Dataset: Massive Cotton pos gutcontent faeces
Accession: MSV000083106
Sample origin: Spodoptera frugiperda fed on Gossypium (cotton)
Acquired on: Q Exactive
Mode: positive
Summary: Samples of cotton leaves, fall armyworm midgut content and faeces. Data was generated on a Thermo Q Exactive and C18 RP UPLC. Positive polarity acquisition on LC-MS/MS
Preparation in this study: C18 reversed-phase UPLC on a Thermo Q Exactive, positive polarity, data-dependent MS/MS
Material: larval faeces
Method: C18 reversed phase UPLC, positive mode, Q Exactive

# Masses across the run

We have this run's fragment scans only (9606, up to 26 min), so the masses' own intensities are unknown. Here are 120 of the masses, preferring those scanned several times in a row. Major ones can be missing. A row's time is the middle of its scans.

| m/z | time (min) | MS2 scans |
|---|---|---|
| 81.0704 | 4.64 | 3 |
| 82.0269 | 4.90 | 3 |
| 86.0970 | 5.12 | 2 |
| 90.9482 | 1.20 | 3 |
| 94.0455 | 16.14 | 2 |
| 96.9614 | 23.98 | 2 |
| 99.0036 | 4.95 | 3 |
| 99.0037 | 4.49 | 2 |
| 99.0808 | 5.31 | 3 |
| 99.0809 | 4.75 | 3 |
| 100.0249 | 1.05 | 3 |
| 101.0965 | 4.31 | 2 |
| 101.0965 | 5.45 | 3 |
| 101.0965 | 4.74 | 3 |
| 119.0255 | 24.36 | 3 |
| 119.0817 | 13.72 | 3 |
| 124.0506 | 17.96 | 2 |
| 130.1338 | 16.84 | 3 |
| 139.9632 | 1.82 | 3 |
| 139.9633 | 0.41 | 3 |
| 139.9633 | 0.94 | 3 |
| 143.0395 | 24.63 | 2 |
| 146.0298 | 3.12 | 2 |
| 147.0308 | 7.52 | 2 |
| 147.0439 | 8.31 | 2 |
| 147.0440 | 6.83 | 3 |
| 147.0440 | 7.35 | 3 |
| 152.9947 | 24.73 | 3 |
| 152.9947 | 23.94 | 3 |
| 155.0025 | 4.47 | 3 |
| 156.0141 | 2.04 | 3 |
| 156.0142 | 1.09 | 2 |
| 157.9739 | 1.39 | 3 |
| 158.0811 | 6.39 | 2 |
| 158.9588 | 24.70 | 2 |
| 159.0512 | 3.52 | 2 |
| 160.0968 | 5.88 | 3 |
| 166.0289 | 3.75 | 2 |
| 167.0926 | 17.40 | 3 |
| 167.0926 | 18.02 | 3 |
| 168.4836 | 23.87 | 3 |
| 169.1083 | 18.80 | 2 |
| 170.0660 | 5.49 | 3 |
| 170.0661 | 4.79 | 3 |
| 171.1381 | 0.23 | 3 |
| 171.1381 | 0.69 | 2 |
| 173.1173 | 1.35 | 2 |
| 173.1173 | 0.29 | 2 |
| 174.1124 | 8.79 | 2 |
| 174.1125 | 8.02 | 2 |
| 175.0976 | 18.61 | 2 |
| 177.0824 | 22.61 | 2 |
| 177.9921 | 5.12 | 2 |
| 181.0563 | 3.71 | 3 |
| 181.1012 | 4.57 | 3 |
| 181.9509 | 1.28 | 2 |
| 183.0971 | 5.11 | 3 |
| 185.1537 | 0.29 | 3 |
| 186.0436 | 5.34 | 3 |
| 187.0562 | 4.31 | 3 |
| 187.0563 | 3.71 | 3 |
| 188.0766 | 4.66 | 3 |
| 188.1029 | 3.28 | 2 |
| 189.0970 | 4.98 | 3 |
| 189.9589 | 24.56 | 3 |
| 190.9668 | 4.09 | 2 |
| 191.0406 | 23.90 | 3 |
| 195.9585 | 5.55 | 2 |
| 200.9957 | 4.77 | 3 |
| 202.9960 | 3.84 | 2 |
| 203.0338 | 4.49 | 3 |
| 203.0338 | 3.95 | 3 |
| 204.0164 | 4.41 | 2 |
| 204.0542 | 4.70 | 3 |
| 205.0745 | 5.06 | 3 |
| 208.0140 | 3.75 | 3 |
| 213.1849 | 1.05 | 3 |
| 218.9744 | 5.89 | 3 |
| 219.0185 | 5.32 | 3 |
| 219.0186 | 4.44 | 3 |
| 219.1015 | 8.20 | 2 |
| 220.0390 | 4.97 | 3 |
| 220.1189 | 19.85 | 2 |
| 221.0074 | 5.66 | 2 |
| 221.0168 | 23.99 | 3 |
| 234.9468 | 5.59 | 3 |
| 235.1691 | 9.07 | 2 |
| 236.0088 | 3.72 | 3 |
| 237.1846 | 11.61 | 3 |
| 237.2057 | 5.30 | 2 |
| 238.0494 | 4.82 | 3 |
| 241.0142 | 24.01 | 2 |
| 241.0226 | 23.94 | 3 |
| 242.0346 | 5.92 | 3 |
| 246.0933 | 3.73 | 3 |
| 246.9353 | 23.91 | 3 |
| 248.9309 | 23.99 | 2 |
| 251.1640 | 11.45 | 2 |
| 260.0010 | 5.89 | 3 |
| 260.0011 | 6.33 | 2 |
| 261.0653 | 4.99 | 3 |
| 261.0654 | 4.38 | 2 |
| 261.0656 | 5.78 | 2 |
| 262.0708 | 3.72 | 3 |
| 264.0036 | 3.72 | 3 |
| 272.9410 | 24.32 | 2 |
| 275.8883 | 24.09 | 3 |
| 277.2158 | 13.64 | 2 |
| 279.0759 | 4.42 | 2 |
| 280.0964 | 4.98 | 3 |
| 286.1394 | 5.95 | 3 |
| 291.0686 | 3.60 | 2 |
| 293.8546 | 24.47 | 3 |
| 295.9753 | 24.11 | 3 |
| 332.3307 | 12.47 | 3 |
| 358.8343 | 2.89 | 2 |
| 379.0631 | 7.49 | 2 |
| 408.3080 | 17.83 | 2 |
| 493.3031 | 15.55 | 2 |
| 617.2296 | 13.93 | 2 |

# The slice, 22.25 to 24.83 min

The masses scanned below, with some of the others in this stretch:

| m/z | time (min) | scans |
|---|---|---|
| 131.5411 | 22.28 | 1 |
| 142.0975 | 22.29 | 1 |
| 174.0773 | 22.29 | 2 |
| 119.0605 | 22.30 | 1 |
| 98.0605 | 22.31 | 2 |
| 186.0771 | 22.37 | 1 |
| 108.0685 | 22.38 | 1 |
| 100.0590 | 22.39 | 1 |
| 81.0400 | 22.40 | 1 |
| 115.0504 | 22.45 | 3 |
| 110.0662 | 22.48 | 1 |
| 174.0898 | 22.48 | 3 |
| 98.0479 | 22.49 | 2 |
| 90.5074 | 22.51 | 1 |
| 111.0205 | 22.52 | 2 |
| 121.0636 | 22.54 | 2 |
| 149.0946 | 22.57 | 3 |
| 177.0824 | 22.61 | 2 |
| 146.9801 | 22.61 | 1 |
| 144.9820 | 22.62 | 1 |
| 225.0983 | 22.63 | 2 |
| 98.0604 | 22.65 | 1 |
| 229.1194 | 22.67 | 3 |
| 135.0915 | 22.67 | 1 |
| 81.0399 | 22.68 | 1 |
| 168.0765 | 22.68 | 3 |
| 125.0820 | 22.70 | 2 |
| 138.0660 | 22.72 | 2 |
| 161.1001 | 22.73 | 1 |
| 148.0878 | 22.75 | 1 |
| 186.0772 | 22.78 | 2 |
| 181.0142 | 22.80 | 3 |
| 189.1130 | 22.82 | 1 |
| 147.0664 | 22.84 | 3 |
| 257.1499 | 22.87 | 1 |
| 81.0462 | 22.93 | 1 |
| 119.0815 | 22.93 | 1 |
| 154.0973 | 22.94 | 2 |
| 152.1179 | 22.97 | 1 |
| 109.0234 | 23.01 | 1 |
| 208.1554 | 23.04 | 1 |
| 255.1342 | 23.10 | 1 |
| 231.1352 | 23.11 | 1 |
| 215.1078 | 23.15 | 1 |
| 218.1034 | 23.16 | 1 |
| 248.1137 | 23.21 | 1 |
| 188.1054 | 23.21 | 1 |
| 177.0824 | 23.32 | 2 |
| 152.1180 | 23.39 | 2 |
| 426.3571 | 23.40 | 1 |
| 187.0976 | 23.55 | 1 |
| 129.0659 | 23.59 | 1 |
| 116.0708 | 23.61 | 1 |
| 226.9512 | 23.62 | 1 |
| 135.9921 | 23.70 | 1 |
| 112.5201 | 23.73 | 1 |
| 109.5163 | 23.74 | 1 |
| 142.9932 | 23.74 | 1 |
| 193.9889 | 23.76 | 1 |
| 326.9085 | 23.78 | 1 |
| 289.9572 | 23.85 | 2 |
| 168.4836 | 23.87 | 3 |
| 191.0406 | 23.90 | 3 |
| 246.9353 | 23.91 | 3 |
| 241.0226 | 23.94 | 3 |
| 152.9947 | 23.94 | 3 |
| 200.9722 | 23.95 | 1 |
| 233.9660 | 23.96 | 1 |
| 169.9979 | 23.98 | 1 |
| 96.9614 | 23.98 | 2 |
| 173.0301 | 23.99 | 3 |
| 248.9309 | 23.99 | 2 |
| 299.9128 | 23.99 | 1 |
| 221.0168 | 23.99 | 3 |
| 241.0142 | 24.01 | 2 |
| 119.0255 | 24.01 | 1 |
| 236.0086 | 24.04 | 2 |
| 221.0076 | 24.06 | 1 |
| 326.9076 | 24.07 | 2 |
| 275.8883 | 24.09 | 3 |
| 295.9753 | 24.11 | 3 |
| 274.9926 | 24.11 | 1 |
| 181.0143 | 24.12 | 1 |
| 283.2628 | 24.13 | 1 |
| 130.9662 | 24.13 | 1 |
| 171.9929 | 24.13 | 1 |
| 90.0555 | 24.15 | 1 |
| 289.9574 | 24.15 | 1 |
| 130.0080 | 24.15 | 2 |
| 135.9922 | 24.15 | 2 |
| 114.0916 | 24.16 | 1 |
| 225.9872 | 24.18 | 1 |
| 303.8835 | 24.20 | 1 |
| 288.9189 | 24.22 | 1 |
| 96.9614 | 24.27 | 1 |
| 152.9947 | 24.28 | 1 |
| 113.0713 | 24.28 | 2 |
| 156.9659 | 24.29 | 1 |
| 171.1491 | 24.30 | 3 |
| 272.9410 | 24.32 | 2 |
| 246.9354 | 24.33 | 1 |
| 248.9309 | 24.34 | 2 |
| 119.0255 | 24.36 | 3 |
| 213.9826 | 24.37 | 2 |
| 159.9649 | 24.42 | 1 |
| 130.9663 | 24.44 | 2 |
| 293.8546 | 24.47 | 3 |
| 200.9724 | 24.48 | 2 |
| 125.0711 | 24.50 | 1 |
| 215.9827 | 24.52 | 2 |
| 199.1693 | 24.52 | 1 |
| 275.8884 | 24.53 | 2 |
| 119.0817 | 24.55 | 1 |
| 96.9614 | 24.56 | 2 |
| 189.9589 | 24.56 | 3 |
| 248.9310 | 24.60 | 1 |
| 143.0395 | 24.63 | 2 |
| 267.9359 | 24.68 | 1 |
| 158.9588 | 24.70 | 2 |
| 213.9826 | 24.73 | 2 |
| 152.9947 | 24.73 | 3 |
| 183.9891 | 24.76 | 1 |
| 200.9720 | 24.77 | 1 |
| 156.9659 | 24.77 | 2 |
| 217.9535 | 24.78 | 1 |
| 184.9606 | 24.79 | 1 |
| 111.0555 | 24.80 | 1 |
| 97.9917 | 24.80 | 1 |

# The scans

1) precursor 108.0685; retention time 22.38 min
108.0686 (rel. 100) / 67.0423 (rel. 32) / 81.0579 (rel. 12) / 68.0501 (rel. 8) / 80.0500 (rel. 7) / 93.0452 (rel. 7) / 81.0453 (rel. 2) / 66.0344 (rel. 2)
Mass differences fit HCN to 81.0579. By mass alone: 93.0452 C5H5N2+, 81.0453 C4H5N2+, 80.0500 C5H6N+, 68.0501 C4H6N+, 66.0344 C4H4N+.

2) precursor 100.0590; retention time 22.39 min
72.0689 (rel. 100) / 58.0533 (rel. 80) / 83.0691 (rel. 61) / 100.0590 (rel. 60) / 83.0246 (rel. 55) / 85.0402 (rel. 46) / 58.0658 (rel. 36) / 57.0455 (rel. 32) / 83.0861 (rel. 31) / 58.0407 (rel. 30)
Best ion formula, uncertain: C4H7N2O+. What was isolated is the M+1 isotope of that ion.

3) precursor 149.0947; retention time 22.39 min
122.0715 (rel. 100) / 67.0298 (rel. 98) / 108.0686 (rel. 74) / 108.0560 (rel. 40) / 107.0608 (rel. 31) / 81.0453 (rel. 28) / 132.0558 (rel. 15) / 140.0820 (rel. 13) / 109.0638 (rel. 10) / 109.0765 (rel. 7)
By mass alone: 122.0715 C6H8N3+, 109.0765 C6H9N2+, 108.0560 C5H6N3+, 107.0608 C6H7N2+, 81.0453 C4H5N2+.

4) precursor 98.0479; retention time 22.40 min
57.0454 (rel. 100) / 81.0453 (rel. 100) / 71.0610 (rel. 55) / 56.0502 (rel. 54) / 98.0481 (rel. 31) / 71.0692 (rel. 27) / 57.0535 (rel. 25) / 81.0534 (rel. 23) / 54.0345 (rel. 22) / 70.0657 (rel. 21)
By mass alone: 81.0453 C4H5N2+, 57.0454 C2H5N2+, 56.0502 C3H6N+, 54.0345 C3H4N+.

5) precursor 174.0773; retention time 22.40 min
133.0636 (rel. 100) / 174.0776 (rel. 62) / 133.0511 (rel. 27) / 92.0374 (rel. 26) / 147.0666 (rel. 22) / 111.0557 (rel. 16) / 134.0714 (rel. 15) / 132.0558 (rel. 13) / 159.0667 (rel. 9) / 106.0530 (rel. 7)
The ion is C8H8N5+. This scan alone may not settle the call.
Peaks:
  92.0374 = C5H4N2+•
  132.0558 = C7H6N3+ (CH2N2 lost)
  133.0511 = C6H5N4+ (C2H3N lost)
  133.0636 = C7H7N3+•
  134.0714 = C7H8N3+ (CN2 lost)
  147.0666 = C7H7N4+ (HCN lost)
  174.0776 = C8H8N5+ (precursor)

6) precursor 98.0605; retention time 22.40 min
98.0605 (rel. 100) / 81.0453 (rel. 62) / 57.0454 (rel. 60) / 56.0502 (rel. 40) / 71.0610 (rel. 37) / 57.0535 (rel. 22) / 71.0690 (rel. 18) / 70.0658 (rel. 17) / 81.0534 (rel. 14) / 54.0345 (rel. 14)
Mass differences fit CO to 70.0658, C2H2O to 56.0502. By mass alone: 70.0658 C4H8N+, 57.0454 C2H5N2+, 56.0502 C3H6N+, 54.0345 C3H4N+.

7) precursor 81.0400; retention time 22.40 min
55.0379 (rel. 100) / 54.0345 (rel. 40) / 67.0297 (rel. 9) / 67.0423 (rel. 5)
Not annotated.

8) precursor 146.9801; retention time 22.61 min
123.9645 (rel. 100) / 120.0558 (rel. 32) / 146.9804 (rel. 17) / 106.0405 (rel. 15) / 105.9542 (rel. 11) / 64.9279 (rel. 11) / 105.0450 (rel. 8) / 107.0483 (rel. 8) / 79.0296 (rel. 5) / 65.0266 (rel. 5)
Likely magnesium adduct ion: MgC2H4N2O2Cl+.

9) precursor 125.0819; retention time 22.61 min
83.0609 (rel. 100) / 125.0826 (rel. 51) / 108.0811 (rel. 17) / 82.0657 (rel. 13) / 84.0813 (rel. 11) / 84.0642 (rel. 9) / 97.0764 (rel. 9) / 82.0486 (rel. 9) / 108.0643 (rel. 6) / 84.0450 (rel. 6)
By mass alone: 97.0764 C5H9N2+, 83.0609 C4H7N2+, 82.0657 C5H8N+. Candidate ion formulas, none certain: C5H9N4+, score 0.50. If right, neutral C5H8N4, [M+H]+.

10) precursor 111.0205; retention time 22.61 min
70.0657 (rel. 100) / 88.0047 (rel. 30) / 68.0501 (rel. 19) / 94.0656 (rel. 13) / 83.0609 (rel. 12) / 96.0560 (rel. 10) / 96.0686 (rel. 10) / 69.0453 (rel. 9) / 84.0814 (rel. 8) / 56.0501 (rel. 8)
No confident match or formula.

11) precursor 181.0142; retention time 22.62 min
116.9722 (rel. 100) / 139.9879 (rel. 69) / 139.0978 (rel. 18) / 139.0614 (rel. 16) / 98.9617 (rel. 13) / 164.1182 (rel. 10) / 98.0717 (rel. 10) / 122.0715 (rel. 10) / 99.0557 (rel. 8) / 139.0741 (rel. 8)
Likely nickel adduct ion: NiC6H9N3+.

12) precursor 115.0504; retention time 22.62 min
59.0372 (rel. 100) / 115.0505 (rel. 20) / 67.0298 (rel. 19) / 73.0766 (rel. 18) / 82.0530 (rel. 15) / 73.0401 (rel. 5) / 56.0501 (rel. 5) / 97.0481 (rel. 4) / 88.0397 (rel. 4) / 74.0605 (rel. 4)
Candidate ion formulas, none certain: C4H7N2O2+, score 0.66. If right, neutral C4H6N2O2, [M+H]+. Assuming C4H7N2O2+: assigned product ions: 88.0397 C3H6NO2+, 73.0401 C2H5N2O+, 67.0298 C3H3N2+, 56.0501 C3H6N+.

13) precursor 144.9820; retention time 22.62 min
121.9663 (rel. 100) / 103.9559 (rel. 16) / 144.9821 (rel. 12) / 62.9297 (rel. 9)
Reads as inorganic or metal-containing ion.

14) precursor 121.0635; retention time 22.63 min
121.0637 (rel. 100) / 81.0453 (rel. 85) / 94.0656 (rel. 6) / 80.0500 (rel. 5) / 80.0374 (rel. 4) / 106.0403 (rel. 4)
By mass alone: 81.0453 C4H5N2+, 80.0500 C5H6N+.

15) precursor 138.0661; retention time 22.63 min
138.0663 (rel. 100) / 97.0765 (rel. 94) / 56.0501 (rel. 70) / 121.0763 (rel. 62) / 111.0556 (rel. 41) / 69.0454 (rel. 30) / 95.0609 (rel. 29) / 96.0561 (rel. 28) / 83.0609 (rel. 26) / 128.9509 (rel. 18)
The ion is C6H8N3O+.
Peaks:
  56.0501 = C3H6N+ (C3H2N2O lost)
  69.0454 = C3H5N2+ (C3H3NO lost)
  83.0609 = C4H7N2+ (C2HNO lost)
  95.0609 = C5H7N2+ (HNCO lost)
  96.0561 = C4H6N3+ (C2H2O lost)
  111.0556 = C5H7N2O+ (HCN lost)
  138.0663 = C6H8N3O+ (precursor)

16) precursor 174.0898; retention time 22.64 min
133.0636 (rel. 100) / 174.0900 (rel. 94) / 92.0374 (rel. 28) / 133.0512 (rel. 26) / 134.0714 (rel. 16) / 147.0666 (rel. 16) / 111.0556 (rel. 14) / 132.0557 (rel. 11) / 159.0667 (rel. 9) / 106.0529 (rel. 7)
By mass alone: 134.0714 C7H8N3+, 133.0512 C6H5N4+, 132.0557 C7H6N3+.

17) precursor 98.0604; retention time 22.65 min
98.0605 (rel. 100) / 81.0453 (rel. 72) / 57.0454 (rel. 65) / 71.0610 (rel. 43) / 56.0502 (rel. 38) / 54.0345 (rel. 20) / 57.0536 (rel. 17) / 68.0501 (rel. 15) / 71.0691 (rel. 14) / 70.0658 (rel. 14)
Mass differences fit CO to 70.0658, CH2O to 68.0501, C2H2O to 56.0502. By mass alone: 70.0658 C4H8N+, 68.0501 C4H6N+, 57.0454 C2H5N2+, 56.0502 C3H6N+, 54.0345 C3H4N+.

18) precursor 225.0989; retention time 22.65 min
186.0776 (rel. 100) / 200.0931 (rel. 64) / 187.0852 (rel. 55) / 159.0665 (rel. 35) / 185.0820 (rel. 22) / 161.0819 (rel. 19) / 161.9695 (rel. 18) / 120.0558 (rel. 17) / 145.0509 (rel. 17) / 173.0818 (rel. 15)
The ion is C9H13N4O3+. This scan alone may not settle the call. Much of the strong signal is not assigned to this ion.

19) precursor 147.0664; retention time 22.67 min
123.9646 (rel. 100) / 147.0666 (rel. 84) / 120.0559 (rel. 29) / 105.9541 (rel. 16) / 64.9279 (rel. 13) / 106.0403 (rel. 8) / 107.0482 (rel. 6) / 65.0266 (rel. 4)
The ion is C7H7N4+. This scan alone may not settle the call.

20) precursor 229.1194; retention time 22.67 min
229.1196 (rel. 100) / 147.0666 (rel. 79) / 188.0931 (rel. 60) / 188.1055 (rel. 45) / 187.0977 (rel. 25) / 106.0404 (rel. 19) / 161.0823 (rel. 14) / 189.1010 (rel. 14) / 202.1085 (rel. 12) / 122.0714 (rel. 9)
Best ion formula, uncertain: C11H13N6+.
Peaks:
  106.0404 = C5H4N3+
  122.0714 = C6H8N3+
  147.0666 = C7H7N4+ (C4H6N2 lost)
  161.0823 = C8H9N4+ (C3H4N2 lost)
  187.0977 = C10H11N4+ (CH2N2 lost)
  188.0931 = C9H10N5+ (C2H3N lost)
  188.1055 = C10H12N4+•
  189.1010 = C9H11N5+•
  202.1085 = C10H12N5+ (HCN lost)
  229.1196 = C11H13N6+ (precursor)

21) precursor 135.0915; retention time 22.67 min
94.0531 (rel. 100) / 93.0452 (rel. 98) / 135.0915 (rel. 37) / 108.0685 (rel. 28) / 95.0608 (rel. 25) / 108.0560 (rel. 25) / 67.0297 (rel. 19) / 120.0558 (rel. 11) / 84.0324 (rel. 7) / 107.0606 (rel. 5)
The ion is C8H11N2+.
Peaks:
  67.0297 = C3H3N2+ (C5H8 lost)
  93.0452 = C5H5N2+ (C3H6 lost)
  94.0531 = C5H6N2+•
  95.0608 = C5H7N2+ (C3H4 lost)
  107.0606 = C6H7N2+ (C2H4 lost)
  108.0685 = C6H8N2+•
  135.0915 = C8H11N2+ (precursor)

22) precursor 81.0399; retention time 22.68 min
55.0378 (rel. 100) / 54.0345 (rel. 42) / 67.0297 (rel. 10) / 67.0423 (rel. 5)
Unknown.

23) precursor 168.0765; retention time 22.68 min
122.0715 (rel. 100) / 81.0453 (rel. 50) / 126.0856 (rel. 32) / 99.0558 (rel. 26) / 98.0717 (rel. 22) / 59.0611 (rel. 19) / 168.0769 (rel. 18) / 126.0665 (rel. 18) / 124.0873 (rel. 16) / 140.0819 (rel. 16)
C7H10N3O2+; most likely C7H9N3O2 as [M+H]+. No structure assigned.
Chance of each structure for C7H9N3O2 [M+H]+:
  2-(4-amino-2-methylpyrimidin-5-yl)acetic acid, Cc1ncc(CC(=O)O)c(N)n1 (0.17)
  Spinacine, O=C(O)C1Cc2[nH]cnc2CN1 (0.05)
  something else (0.78)
Peaks:
  59.0611 = C2H7N2+
  81.0453 = C4H5N2+ (C3H5NO2 lost)
  98.0717 = C4H8N3+ (C3H2O2 lost)
  99.0558 = C4H7N2O+ (C3H3NO lost)
  122.0715 = C6H8N3+ (CH2O2 lost)
  124.0873 = C6H10N3+ (CO2 lost)
  126.0665 = C5H8N3O+ (C2H2O lost)
  140.0819 = C6H10N3O+ (CO lost)
  168.0769 = C7H10N3O2+ (precursor)

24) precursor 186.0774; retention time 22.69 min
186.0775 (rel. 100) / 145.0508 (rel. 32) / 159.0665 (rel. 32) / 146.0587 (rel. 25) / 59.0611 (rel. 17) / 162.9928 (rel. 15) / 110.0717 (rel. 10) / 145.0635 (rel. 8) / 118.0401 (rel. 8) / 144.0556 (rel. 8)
Best ion formula, uncertain: C9H8N5+. The call may need more than this one scan.
Peaks:
  118.0401 = C6H4N3+ (C3H4N2 lost)
  144.0556 = C8H6N3+ (CH2N2 lost)
  145.0508 = C7H5N4+ (C2H3N lost)
  145.0635 = C8H7N3+•
  146.0587 = C7H6N4+•
  159.0665 = C8H7N4+ (HCN lost)
  186.0775 = C9H8N5+ (precursor)

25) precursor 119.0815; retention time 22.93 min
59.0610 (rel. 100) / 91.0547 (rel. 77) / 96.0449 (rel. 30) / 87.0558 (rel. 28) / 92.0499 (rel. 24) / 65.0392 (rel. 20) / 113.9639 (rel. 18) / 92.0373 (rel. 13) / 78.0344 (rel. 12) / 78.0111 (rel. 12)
Best ion formula, uncertain: C4H11N2O2+.

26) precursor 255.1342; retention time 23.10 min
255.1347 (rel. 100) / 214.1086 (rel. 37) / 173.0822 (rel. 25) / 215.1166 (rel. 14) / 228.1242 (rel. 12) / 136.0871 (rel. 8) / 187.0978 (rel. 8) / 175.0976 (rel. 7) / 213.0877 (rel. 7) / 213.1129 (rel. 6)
Best ion formula, uncertain: C13H15N6+. Another ion of the same compound would help confirm this.
Peaks:
  136.0871 = C7H10N3+
  173.0822 = C9H9N4+ (C4H6N2 lost)
  175.0976 = C9H11N4+ (C4H4N2 lost)
  187.0978 = C10H11N4+ (C3H4N2 lost)
  214.1086 = C11H12N5+ (C2H3N lost)
  215.1166 = C11H13N5+•
  228.1242 = C12H14N5+ (HCN lost)
  255.1347 = C13H15N6+ (precursor)

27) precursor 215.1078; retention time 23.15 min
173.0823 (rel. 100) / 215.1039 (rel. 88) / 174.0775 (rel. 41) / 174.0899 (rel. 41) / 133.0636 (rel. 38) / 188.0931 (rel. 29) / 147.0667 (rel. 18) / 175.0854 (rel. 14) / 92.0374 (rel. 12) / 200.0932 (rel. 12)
No annotation.

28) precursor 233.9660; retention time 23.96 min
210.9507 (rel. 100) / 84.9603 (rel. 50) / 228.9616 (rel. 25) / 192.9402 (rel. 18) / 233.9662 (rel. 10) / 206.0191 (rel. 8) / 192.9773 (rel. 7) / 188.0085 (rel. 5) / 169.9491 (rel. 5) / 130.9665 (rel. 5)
Reads as inorganic or metal-containing ion.

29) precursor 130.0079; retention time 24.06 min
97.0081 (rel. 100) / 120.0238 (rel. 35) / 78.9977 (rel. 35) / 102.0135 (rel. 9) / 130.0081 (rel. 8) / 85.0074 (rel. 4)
Likely aluminium adduct ion: AlC3H5NO3+.

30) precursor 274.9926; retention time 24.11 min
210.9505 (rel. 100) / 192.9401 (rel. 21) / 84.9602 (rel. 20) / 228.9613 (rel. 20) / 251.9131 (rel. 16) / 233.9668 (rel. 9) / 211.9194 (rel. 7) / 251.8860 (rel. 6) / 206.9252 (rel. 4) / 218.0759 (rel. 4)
Reads as inorganic or metal-containing ion.

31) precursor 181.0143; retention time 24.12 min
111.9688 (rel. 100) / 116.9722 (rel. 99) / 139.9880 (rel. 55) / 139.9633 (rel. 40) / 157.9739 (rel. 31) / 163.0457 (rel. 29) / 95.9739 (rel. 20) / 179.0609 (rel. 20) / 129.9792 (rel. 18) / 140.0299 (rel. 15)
Reads as inorganic or metal-containing ion. This scan alone may not settle the call.

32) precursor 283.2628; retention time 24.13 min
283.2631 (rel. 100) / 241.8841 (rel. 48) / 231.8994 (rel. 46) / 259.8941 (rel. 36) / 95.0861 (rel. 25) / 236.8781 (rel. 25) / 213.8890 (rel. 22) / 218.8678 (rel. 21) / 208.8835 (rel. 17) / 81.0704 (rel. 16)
Best ion formula, uncertain: C18H35O2+. Much of the strong signal is not assigned to this ion.

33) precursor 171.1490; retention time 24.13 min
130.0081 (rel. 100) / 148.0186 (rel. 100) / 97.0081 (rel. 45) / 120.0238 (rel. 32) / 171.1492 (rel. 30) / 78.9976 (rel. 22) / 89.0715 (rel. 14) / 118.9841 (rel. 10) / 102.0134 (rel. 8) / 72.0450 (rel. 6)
The ion is C9H19N2O+. Much of the strong signal is not assigned to this ion.

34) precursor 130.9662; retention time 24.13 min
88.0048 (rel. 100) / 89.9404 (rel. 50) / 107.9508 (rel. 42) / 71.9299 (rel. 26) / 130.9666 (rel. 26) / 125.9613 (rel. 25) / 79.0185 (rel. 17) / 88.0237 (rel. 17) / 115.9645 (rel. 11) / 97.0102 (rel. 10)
Reads as inorganic or metal-containing ion. This scan alone may not settle the call.

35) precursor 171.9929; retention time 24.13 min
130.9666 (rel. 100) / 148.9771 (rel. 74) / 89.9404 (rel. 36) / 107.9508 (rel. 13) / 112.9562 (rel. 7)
Reads as inorganic or metal-containing ion.

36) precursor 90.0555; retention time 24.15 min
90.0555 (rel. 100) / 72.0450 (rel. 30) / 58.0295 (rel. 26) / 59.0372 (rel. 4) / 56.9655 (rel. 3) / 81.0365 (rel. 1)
C3H8NO2+; most likely C3H7NO2 as [M+H]+. No structure assigned.
Chance of each structure for C3H7NO2 [M+H]+:
  Alanine, CC(N)C(=O)O (0.22)
  methoxyacetamide, COCC(N)=O (0.03)
  2-aminocyclopropane-1,1-diol, NC1CC1(O)O (0.03)
  something else (0.72)
Peaks:
  58.0295 = C2H4NO+ (CH4O lost)
  72.0450 = C3H6NO+ (H2O lost)
  90.0555 = C3H8NO2+ (precursor)

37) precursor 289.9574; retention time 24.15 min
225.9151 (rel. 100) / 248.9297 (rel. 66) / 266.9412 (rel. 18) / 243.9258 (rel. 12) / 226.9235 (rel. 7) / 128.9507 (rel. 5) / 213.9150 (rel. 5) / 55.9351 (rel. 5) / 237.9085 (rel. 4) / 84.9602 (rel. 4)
Reads as inorganic or metal-containing ion.

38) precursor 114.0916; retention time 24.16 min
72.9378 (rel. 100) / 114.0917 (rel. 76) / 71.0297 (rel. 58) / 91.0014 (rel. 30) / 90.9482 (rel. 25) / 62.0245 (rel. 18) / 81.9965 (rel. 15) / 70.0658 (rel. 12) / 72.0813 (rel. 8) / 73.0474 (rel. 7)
Best ion formula, uncertain: C6H12NO+. The call may need more than this one scan. Much of the strong signal is not assigned to this ion.

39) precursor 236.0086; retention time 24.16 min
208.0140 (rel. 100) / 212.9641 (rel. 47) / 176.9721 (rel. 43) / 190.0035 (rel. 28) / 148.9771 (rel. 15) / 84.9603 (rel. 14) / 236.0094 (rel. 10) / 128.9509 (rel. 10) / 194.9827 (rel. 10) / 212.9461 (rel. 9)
Reads as inorganic or metal-containing ion.

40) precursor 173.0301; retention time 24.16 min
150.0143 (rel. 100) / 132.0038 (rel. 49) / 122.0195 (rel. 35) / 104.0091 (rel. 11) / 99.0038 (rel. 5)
Reads as inorganic or metal-containing ion. This scan alone may not settle the call.

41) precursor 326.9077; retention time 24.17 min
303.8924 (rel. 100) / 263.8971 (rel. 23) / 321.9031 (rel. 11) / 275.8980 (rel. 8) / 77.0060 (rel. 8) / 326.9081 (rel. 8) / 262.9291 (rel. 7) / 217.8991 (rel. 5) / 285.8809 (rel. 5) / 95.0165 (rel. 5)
Reads as inorganic or metal-containing ion.

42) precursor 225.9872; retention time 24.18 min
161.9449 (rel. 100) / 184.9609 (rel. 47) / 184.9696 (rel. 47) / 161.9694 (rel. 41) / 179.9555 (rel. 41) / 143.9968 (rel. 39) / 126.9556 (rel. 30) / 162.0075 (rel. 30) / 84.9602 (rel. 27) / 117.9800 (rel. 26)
Reads as inorganic or metal-containing ion.

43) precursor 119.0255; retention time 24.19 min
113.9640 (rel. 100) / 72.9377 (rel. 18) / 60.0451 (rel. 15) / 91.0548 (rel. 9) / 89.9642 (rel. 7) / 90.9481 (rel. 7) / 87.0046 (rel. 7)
Reads as inorganic or metal-containing ion.

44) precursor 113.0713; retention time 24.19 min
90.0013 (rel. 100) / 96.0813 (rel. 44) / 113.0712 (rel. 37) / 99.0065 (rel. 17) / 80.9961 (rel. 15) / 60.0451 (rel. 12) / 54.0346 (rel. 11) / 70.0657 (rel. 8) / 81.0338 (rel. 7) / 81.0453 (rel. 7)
Best ion formula, uncertain: C5H9N2O+. The call may need more than this one scan. Much of the strong signal is not assigned to this ion.

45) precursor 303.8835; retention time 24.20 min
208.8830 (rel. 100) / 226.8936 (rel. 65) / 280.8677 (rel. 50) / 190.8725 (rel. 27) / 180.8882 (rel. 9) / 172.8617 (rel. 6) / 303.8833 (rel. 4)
Reads as inorganic or metal-containing ion.

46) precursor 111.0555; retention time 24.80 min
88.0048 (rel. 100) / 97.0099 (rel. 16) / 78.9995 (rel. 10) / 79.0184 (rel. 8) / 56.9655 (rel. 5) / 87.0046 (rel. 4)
Best ion formula, uncertain: C5H7N2O+. The call may need more than this one scan. Much of the strong signal is not assigned to this ion.

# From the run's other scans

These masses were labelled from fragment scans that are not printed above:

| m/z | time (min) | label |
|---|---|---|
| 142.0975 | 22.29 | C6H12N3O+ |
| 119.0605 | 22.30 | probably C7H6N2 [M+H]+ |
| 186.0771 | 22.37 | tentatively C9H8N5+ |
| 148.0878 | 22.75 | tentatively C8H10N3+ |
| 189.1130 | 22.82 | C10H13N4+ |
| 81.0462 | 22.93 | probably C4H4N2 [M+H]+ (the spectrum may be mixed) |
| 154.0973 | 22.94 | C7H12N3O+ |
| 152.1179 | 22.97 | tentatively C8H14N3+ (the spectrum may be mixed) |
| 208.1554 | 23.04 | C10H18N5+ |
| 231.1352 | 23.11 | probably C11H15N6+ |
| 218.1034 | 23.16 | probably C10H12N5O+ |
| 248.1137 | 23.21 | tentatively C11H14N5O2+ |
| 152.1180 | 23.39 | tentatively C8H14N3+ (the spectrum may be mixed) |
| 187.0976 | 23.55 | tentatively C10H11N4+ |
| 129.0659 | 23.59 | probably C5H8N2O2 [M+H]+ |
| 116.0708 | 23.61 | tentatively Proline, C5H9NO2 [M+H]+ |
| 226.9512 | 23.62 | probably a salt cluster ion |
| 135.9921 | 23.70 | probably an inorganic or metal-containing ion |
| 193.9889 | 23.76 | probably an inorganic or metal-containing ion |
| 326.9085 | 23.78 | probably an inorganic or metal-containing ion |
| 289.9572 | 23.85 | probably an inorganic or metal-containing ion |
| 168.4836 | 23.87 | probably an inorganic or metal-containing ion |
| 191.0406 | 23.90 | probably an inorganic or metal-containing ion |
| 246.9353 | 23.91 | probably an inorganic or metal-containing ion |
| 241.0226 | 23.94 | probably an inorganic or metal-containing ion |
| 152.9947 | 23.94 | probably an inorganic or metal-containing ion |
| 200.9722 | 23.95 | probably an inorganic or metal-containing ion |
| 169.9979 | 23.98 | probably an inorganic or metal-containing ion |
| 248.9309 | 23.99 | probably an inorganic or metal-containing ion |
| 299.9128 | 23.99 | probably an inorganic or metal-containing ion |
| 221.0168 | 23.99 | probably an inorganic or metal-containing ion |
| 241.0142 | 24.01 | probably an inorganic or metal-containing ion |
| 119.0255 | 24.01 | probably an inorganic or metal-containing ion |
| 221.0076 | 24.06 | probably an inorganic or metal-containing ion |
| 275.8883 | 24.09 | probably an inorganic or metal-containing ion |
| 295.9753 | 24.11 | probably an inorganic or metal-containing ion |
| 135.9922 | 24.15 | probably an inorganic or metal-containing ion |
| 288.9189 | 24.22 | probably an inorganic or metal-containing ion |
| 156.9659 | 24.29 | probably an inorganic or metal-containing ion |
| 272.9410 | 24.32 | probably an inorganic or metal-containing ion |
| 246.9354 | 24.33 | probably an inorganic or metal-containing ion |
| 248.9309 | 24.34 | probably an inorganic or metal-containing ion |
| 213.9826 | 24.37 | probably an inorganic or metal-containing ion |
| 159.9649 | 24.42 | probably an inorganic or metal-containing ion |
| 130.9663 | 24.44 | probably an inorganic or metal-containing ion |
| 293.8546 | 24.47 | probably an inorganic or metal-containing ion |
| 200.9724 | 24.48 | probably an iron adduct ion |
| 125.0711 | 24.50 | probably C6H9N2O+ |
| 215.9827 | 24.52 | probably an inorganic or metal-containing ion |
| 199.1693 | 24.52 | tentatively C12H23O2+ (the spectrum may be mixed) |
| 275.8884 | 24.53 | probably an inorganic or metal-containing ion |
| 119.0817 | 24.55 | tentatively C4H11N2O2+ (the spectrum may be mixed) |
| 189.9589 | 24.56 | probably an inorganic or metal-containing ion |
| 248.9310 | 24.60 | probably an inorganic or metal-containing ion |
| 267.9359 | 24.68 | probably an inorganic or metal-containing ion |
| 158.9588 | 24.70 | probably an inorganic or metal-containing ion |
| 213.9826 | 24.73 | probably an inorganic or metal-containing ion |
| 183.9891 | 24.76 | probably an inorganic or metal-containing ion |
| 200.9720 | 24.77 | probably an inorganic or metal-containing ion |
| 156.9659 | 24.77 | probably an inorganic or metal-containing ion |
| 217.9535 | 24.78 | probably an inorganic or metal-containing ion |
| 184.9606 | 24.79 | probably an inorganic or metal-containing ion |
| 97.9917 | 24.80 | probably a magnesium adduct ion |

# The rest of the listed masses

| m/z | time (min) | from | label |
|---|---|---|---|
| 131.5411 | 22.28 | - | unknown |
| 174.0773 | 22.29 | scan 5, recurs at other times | probably C8H8N5+ (perhaps background, or a peak's tail) |
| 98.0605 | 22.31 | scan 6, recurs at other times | unknown (perhaps background, or a peak's tail) |
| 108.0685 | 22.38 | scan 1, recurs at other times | unknown (perhaps background, or a peak's tail) |
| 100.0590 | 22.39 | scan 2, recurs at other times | perhaps an isotope peak of C4H7N2O+ (perhaps background, or a peak's tail) |
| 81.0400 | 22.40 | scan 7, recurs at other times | unknown (perhaps background, or a peak's tail) |
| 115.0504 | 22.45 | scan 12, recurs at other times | unknown (perhaps background, or a peak's tail) |
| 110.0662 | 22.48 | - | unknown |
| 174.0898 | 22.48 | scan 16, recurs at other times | unknown (perhaps background, or a peak's tail) |
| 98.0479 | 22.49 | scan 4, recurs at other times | unknown (perhaps background, or a peak's tail) |
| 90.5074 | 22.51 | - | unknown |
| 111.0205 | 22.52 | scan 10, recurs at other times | unknown (perhaps background, or a peak's tail) |
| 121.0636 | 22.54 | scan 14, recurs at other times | unknown (perhaps background, or a peak's tail) |
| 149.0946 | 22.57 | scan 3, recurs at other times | unknown (perhaps background, or a peak's tail) |
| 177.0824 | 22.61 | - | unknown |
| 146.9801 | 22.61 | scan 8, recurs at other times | probably a magnesium adduct ion (perhaps background, or a peak's tail) |
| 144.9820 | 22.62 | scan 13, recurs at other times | probably an inorganic or metal-containing ion (perhaps background, or a peak's tail) |
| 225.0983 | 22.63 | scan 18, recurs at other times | probably C9H13N4O3+ (the spectrum may be mixed) (perhaps background, or a peak's tail) |
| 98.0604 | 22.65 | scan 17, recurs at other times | unknown (perhaps background, or a peak's tail) |
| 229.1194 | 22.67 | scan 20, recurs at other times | tentatively C11H13N6+ (perhaps background, or a peak's tail) |
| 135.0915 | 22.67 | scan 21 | C8H11N2+ |
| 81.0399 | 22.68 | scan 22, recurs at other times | unknown (perhaps background, or a peak's tail) |
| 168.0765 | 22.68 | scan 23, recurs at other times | probably C7H9N3O2 [M+H]+ (perhaps background, or a peak's tail) |
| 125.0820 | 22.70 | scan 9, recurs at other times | unknown (perhaps background, or a peak's tail) |
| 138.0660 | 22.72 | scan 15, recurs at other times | C6H8N3O+ (perhaps background, or a peak's tail) |
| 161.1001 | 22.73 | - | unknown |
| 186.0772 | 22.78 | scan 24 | tentatively C9H8N5+ |
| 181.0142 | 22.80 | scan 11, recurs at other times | probably a nickel adduct ion (perhaps background, or a peak's tail) |
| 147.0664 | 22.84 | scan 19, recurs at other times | probably C7H7N4+ (perhaps background, or a peak's tail) |
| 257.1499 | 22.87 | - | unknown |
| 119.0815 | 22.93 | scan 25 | tentatively C4H11N2O2+ |
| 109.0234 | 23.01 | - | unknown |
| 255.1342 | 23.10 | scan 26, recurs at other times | tentatively C13H15N6+ (perhaps background, or a peak's tail) |
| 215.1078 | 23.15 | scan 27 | unknown |
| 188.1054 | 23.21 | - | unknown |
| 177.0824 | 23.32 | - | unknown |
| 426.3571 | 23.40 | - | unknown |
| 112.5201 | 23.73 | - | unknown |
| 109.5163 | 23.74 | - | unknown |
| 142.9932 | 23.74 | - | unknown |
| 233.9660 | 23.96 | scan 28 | probably an inorganic or metal-containing ion |
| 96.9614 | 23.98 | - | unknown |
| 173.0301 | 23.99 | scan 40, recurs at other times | probably an inorganic or metal-containing ion (perhaps background, or a peak's tail) |
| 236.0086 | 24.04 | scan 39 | probably an inorganic or metal-containing ion |
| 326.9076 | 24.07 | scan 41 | probably an inorganic or metal-containing ion |
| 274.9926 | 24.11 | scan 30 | probably an inorganic or metal-containing ion |
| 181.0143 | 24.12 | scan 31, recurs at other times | probably an inorganic or metal-containing ion (perhaps background, or a peak's tail) |
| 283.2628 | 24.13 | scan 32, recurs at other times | tentatively C18H35O2+ (the spectrum may be mixed) (perhaps background, or a peak's tail) |
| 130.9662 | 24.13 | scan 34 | probably an inorganic or metal-containing ion |
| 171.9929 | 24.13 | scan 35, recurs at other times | probably an inorganic or metal-containing ion (perhaps background, or a peak's tail) |
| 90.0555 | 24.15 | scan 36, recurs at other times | probably C3H7NO2 [M+H]+ (perhaps background, or a peak's tail) |
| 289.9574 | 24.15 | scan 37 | probably an inorganic or metal-containing ion |
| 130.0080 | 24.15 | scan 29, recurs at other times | probably an aluminium adduct ion (perhaps background, or a peak's tail) |
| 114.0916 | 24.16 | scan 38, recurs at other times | tentatively C6H12NO+ (the spectrum may be mixed) (perhaps background, or a peak's tail) |
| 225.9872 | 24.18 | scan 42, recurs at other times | probably an inorganic or metal-containing ion (perhaps background, or a peak's tail) |
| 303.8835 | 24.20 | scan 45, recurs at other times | probably an inorganic or metal-containing ion (perhaps background, or a peak's tail) |
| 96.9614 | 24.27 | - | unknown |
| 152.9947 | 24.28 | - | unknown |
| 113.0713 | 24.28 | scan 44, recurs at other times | tentatively C5H9N2O+ (the spectrum may be mixed) (perhaps background, or a peak's tail) |
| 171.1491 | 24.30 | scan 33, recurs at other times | probably C9H19N2O+ (the spectrum may be mixed) (perhaps background, or a peak's tail) |
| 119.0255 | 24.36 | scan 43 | probably an inorganic or metal-containing ion |
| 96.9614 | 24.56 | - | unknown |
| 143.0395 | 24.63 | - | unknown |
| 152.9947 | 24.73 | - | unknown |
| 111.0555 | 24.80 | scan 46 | tentatively C5H7N2O+ (the spectrum may be mixed) |